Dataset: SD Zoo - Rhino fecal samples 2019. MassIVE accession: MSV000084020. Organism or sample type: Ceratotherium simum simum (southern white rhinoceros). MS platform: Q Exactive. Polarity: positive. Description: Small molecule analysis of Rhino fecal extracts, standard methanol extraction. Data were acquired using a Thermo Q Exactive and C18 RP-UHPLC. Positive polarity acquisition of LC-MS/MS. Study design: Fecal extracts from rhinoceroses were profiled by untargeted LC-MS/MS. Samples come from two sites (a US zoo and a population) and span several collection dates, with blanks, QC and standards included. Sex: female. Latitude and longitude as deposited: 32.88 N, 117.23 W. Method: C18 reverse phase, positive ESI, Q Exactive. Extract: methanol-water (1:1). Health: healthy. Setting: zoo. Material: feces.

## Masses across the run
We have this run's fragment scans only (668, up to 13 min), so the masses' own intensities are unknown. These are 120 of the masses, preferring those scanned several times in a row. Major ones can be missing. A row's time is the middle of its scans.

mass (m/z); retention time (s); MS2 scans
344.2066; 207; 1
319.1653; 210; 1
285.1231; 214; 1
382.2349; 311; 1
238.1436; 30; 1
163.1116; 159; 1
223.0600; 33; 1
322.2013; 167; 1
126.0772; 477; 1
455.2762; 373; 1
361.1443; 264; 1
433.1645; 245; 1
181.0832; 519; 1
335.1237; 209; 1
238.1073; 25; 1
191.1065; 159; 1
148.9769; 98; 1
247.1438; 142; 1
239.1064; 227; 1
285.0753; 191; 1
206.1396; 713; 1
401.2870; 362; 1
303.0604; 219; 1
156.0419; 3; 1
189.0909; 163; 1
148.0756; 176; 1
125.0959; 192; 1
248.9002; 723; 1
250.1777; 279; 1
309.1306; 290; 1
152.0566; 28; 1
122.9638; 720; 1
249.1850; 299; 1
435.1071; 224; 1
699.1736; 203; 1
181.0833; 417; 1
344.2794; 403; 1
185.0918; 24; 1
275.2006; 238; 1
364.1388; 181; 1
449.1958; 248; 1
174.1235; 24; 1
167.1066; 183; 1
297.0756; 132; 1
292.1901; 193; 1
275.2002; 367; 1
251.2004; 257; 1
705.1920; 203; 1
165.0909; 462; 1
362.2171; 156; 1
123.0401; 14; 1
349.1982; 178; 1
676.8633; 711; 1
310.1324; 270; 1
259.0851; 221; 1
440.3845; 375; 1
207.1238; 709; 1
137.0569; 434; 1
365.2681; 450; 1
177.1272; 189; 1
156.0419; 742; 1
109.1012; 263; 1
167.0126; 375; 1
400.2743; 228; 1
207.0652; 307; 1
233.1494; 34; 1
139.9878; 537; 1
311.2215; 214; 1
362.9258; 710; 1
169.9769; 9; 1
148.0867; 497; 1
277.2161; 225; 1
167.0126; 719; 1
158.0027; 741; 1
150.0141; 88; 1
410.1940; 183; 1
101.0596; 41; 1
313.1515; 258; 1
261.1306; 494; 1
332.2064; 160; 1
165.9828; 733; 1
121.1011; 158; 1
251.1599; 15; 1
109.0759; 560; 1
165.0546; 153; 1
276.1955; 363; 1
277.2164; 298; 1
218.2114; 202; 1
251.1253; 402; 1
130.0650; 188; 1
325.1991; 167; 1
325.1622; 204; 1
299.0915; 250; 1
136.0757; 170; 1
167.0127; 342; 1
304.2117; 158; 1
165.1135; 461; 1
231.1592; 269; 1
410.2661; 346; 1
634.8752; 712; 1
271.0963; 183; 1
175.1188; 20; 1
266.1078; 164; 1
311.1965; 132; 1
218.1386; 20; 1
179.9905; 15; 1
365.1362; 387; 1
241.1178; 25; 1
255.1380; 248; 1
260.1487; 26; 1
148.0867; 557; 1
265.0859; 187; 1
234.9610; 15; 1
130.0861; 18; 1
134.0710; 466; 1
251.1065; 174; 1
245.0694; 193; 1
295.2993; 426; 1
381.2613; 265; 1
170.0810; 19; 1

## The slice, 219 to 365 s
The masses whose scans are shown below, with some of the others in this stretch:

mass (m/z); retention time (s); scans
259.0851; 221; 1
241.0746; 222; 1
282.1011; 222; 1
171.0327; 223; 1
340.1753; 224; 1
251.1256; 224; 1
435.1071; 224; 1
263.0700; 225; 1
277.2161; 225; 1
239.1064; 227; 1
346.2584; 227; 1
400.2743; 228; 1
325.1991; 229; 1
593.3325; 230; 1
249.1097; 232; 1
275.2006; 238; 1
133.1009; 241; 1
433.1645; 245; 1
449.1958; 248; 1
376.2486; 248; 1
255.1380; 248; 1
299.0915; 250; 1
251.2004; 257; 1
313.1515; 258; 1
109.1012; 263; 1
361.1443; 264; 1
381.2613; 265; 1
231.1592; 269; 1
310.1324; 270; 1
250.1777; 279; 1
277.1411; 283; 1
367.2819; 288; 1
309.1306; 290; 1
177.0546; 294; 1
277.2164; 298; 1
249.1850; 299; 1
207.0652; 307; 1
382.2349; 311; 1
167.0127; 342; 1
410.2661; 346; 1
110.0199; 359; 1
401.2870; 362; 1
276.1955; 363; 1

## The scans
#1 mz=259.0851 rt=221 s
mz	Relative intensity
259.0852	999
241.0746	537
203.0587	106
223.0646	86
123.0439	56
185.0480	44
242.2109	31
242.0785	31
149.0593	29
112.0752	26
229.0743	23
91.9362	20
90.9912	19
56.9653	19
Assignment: Reads as metal adduct ion. Confidence 0.90.

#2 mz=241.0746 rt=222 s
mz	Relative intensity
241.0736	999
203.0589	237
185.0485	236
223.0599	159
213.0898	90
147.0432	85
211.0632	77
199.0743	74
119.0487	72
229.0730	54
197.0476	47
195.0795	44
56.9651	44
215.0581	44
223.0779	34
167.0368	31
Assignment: Precursor loses CH2O to 211.0632. Small ions: 119.0487 C8H7O+.

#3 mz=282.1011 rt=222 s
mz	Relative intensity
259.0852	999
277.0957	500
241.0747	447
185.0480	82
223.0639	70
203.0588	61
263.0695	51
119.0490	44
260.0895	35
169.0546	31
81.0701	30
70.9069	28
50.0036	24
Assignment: Reads as metal adduct ion. Confidence 0.75.

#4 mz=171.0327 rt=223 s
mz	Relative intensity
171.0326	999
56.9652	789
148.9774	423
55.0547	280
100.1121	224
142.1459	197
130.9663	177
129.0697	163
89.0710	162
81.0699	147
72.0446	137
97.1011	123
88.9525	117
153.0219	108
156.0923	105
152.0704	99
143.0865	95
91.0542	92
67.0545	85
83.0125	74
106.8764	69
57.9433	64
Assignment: Precursor loses H2O to 153.0219. Small ions: 91.0542 C7H7+, 67.0545 C5H7+, 55.0547 C4H7+.

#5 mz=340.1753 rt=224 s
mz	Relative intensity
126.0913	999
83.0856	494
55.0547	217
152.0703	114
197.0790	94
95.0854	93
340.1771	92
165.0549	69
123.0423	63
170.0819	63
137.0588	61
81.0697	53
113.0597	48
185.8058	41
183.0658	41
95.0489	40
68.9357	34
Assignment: Tentative composition C17H26NO6+. Confidence 0.86.
Peak assignments:
- 340.1771: precursor
- 183.0658: C9H11O4+
- 170.0819: C8H12NO3+
- 165.0549: C9H9O3+
- 152.0703: C8H10NO2+
- 137.0588: C8H9O2+
- 126.0913: C7H12NO+
- 113.0597: C6H9O2+
- 95.0854: C7H11+
- 83.0856: C6H11+
- 81.0697: C6H9+
- 55.0547: C4H7+

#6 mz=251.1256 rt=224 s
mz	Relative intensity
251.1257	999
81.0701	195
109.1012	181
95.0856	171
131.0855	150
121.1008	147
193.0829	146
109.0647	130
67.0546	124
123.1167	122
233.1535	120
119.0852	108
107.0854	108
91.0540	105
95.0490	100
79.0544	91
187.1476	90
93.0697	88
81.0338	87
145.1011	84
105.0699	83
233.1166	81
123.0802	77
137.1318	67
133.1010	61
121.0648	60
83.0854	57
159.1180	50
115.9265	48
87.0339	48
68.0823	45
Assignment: Likely formula C12H20O4 ([M+Na]+, ion C12H20NaO4+). Confidence 0.73.
Peak assignments:
- 251.1257: precursor
- 193.0829: C9H14NaO3+ (loss of C3H6O)
- 145.1011: C11H13+
- 137.1318: C10H17+
- 133.1010: C10H13+
- 131.0855: C10H11+
- 123.1167: C9H15+
- 123.0802: C8H11O+
- 121.1008: C9H13+
- 121.0648: C8H9O+
- 119.0852: C9H11+
- 109.1012: C8H13+
- 109.0647: C7H9O+
- 107.0854: C8H11+
- 105.0699: C8H9+
- 95.0856: C7H11+
- 95.0490: C6H7O+
- 93.0697: C7H9+
- 91.0540: C7H7+
- 83.0854: C6H11+
- 81.0701: C6H9+
- 81.0338: C5H5O+
- 79.0544: C6H7+
- 67.0546: C5H7+

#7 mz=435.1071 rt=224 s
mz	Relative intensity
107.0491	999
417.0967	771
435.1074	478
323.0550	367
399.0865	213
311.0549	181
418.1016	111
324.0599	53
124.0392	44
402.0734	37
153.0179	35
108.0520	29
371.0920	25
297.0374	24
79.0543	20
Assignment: Likely formula C24H18O8 ([M+H]+, ion C24H19O8+). Confidence 0.78.
Peak assignments:
- 435.1074: precursor
- 417.0967: C24H17O7+ (loss of H2O)
- 399.0865: C24H15O6+ (loss of 2 H2O)
- 323.0550: C18H11O6+
- 311.0549: C17H11O6+
- 107.0491: C7H7O+

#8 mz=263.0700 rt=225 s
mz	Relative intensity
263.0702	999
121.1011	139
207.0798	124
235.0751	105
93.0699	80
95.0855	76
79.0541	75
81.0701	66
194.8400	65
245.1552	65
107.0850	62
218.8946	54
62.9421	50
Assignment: Tentative composition C17H11O3+.

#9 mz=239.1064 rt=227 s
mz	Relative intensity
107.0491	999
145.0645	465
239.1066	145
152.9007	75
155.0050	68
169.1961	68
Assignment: Likely formula C16H14O2 ([M+H]+, ion C16H15O2+). Confidence 0.76.
Peak assignments:
- 239.1066: precursor
- 145.0645: C10H9O+ (loss of C6H6O)
- 107.0491: C7H7O+
Ranked candidates for C16H14O2 [M+H]+:
- CC1C2Oc3ccccc3C1Oc1ccccc12 6%
- 4-[2-(4-hydroxyphenyl)but-3-ynyl]phenol, C#CC(Cc1ccc(O)cc1)c1ccc(O)cc1 4%
- 4-[(4-prop-2-ynoxyphenyl)methyl]phenol, C#CCOc1ccc(Cc2ccc(O)cc2)cc1 3%
- something else 87%

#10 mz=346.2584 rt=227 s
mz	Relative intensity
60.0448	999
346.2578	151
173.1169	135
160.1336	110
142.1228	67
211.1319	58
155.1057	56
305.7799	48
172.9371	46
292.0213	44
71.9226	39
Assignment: Tentative composition C18H36NO5+. A better scan would help confirm this. Confidence 0.75.
Peak assignments:
- 346.2578: precursor
- 173.1169: C9H17O3+
- 160.1336: C8H18NO2+
- 155.1057: C9H15O2+
- 142.1228: C8H16NO+
- 60.0448: C2H6NO+

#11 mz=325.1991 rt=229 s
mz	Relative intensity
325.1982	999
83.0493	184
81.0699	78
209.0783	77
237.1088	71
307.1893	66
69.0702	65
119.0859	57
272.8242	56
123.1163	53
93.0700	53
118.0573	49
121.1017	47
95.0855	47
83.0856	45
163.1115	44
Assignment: Precursor loses H2O to 307.1893. Small ions: 163.1115 C11H15O+, 121.1017 C9H13+, 119.0859 C9H11+, 95.0855 C7H11+, 93.0700 C7H9+, 83.0856 C6H11+, 83.0493 C5H7O+, 81.0699 C6H9+, 69.0702 C5H9+.

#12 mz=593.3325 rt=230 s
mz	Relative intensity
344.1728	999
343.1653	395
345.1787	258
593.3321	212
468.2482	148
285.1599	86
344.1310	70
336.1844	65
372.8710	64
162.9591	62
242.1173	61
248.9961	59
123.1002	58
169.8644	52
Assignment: Likely formula C33H44N4O6 ([M+H]+, ion C33H45N4O6+). Confidence 0.71.
Peak assignments:
- 593.3321: precursor
- 468.2482: C26H34N3O5+
- 344.1728: C19H24N2O4+•
- 343.1653: C19H23N2O4+
- 285.1599: C17H21N2O2+
- 242.1173: C15H16NO2+
Ranked candidates for C33H44N4O6 [M+H]+:
- CCC1=C(C)C(Cc2[nH]c(C=C3N=C(CC4NC(=O)C(C)C4CC)C(C)=C3CCC(=O)O)c(CCC(=O)O)c2C)NC1=O (in silico) 16%
- something else 84%

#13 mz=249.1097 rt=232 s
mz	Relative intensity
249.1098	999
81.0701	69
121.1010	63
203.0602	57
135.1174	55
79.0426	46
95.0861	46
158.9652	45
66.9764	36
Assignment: Tentative composition C12H18NaO4+. Confidence 0.74.
Peak assignments:
- 249.1098: precursor
- 135.1174: C10H15+
- 121.1010: C9H13+
- 95.0861: C7H11+
- 81.0701: C6H9+
Ranked candidates for C12H18O4 [M+Na]+:
- 4-ethoxycarbonylbicyclo[2.2.2]octane-1-carboxylic acid, CCOC(=O)C12CCC(C(=O)O)(CC1)CC2 12%
- something else 88%

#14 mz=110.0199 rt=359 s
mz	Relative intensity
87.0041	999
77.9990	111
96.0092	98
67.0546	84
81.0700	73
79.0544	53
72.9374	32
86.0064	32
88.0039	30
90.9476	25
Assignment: Unassigned.

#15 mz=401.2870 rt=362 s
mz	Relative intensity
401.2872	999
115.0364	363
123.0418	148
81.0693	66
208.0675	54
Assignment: Likely formula C20H42O6 ([M+Na]+, ion C20H42NaO6+). A better scan would help confirm this. Confidence 0.79.
Peak assignments:
- 401.2872: precursor
- 115.0364: C3H8NaO3+
- 81.0693: C6H9+

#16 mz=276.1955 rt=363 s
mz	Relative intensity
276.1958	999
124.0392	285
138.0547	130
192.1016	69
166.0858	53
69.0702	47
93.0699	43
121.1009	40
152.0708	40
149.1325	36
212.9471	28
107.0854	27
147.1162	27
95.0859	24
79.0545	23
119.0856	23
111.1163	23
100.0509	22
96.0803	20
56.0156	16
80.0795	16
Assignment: Likely formula C17H25NO2 ([M+H]+, ion C17H26NO2+). Confidence 0.87.
Peak assignments:
- 276.1958: precursor
- 192.1016: C11H14NO2+ (loss of C6H12)
- 166.0858: C9H12NO2+
- 152.0708: C8H10NO2+
- 149.1325: C11H17+
- 147.1162: C11H15+
- 138.0547: C7H8NO2+
- 124.0392: C6H6NO2+
- 121.1009: C9H13+
- 119.0856: C9H11+
- 111.1163: C8H15+
- 107.0854: C8H11+
- 96.0803: C6H10N+
- 95.0859: C7H11+
- 93.0699: C7H9+
- 79.0545: C6H7+
- 69.0702: C5H9+
Ranked candidates for C17H25NO2 [M+H]+:
- CCC1Oc2cc[nH]c(=O)c2C2C(C)CC(C)CC12C 20%
- CC1CC(C)C2c3c(ccn(O)c3=O)CC(C)C2(C)C1 9%
- something else 71%

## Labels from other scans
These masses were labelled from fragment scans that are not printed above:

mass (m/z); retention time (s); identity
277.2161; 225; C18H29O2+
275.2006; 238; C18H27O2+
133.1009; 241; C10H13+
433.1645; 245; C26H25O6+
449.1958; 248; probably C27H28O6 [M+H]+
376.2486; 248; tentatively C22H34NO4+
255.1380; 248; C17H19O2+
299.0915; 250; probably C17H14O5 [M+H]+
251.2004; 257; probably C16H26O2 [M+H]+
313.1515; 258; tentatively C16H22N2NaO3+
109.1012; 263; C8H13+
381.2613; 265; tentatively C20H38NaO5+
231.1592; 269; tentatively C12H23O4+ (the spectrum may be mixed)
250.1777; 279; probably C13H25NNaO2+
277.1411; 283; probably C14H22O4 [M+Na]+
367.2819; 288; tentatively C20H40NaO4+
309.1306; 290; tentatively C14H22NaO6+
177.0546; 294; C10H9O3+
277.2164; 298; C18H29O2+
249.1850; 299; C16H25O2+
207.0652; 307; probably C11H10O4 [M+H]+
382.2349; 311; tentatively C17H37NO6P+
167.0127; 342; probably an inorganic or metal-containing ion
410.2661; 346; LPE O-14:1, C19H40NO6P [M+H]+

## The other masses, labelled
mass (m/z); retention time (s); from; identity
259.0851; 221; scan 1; probably a metal adduct ion
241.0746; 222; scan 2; unknown
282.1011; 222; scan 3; probably a metal adduct ion
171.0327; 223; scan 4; unknown
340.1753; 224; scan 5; tentatively C17H26NO6+
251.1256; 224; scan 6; probably C12H20O4 [M+Na]+
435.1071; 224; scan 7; probably C24H18O8 [M+H]+
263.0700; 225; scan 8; tentatively C17H11O3+
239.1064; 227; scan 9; probably C16H14O2 [M+H]+
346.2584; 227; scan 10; tentatively C18H36NO5+
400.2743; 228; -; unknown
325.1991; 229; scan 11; unknown
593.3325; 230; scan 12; probably C33H44N4O6 [M+H]+
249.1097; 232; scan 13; tentatively C12H18NaO4+
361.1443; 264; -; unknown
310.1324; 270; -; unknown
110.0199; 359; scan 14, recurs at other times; unknown (perhaps background, or a peak's tail)
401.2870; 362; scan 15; probably C20H42O6 [M+Na]+
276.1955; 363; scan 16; probably C17H25NO2 [M+H]+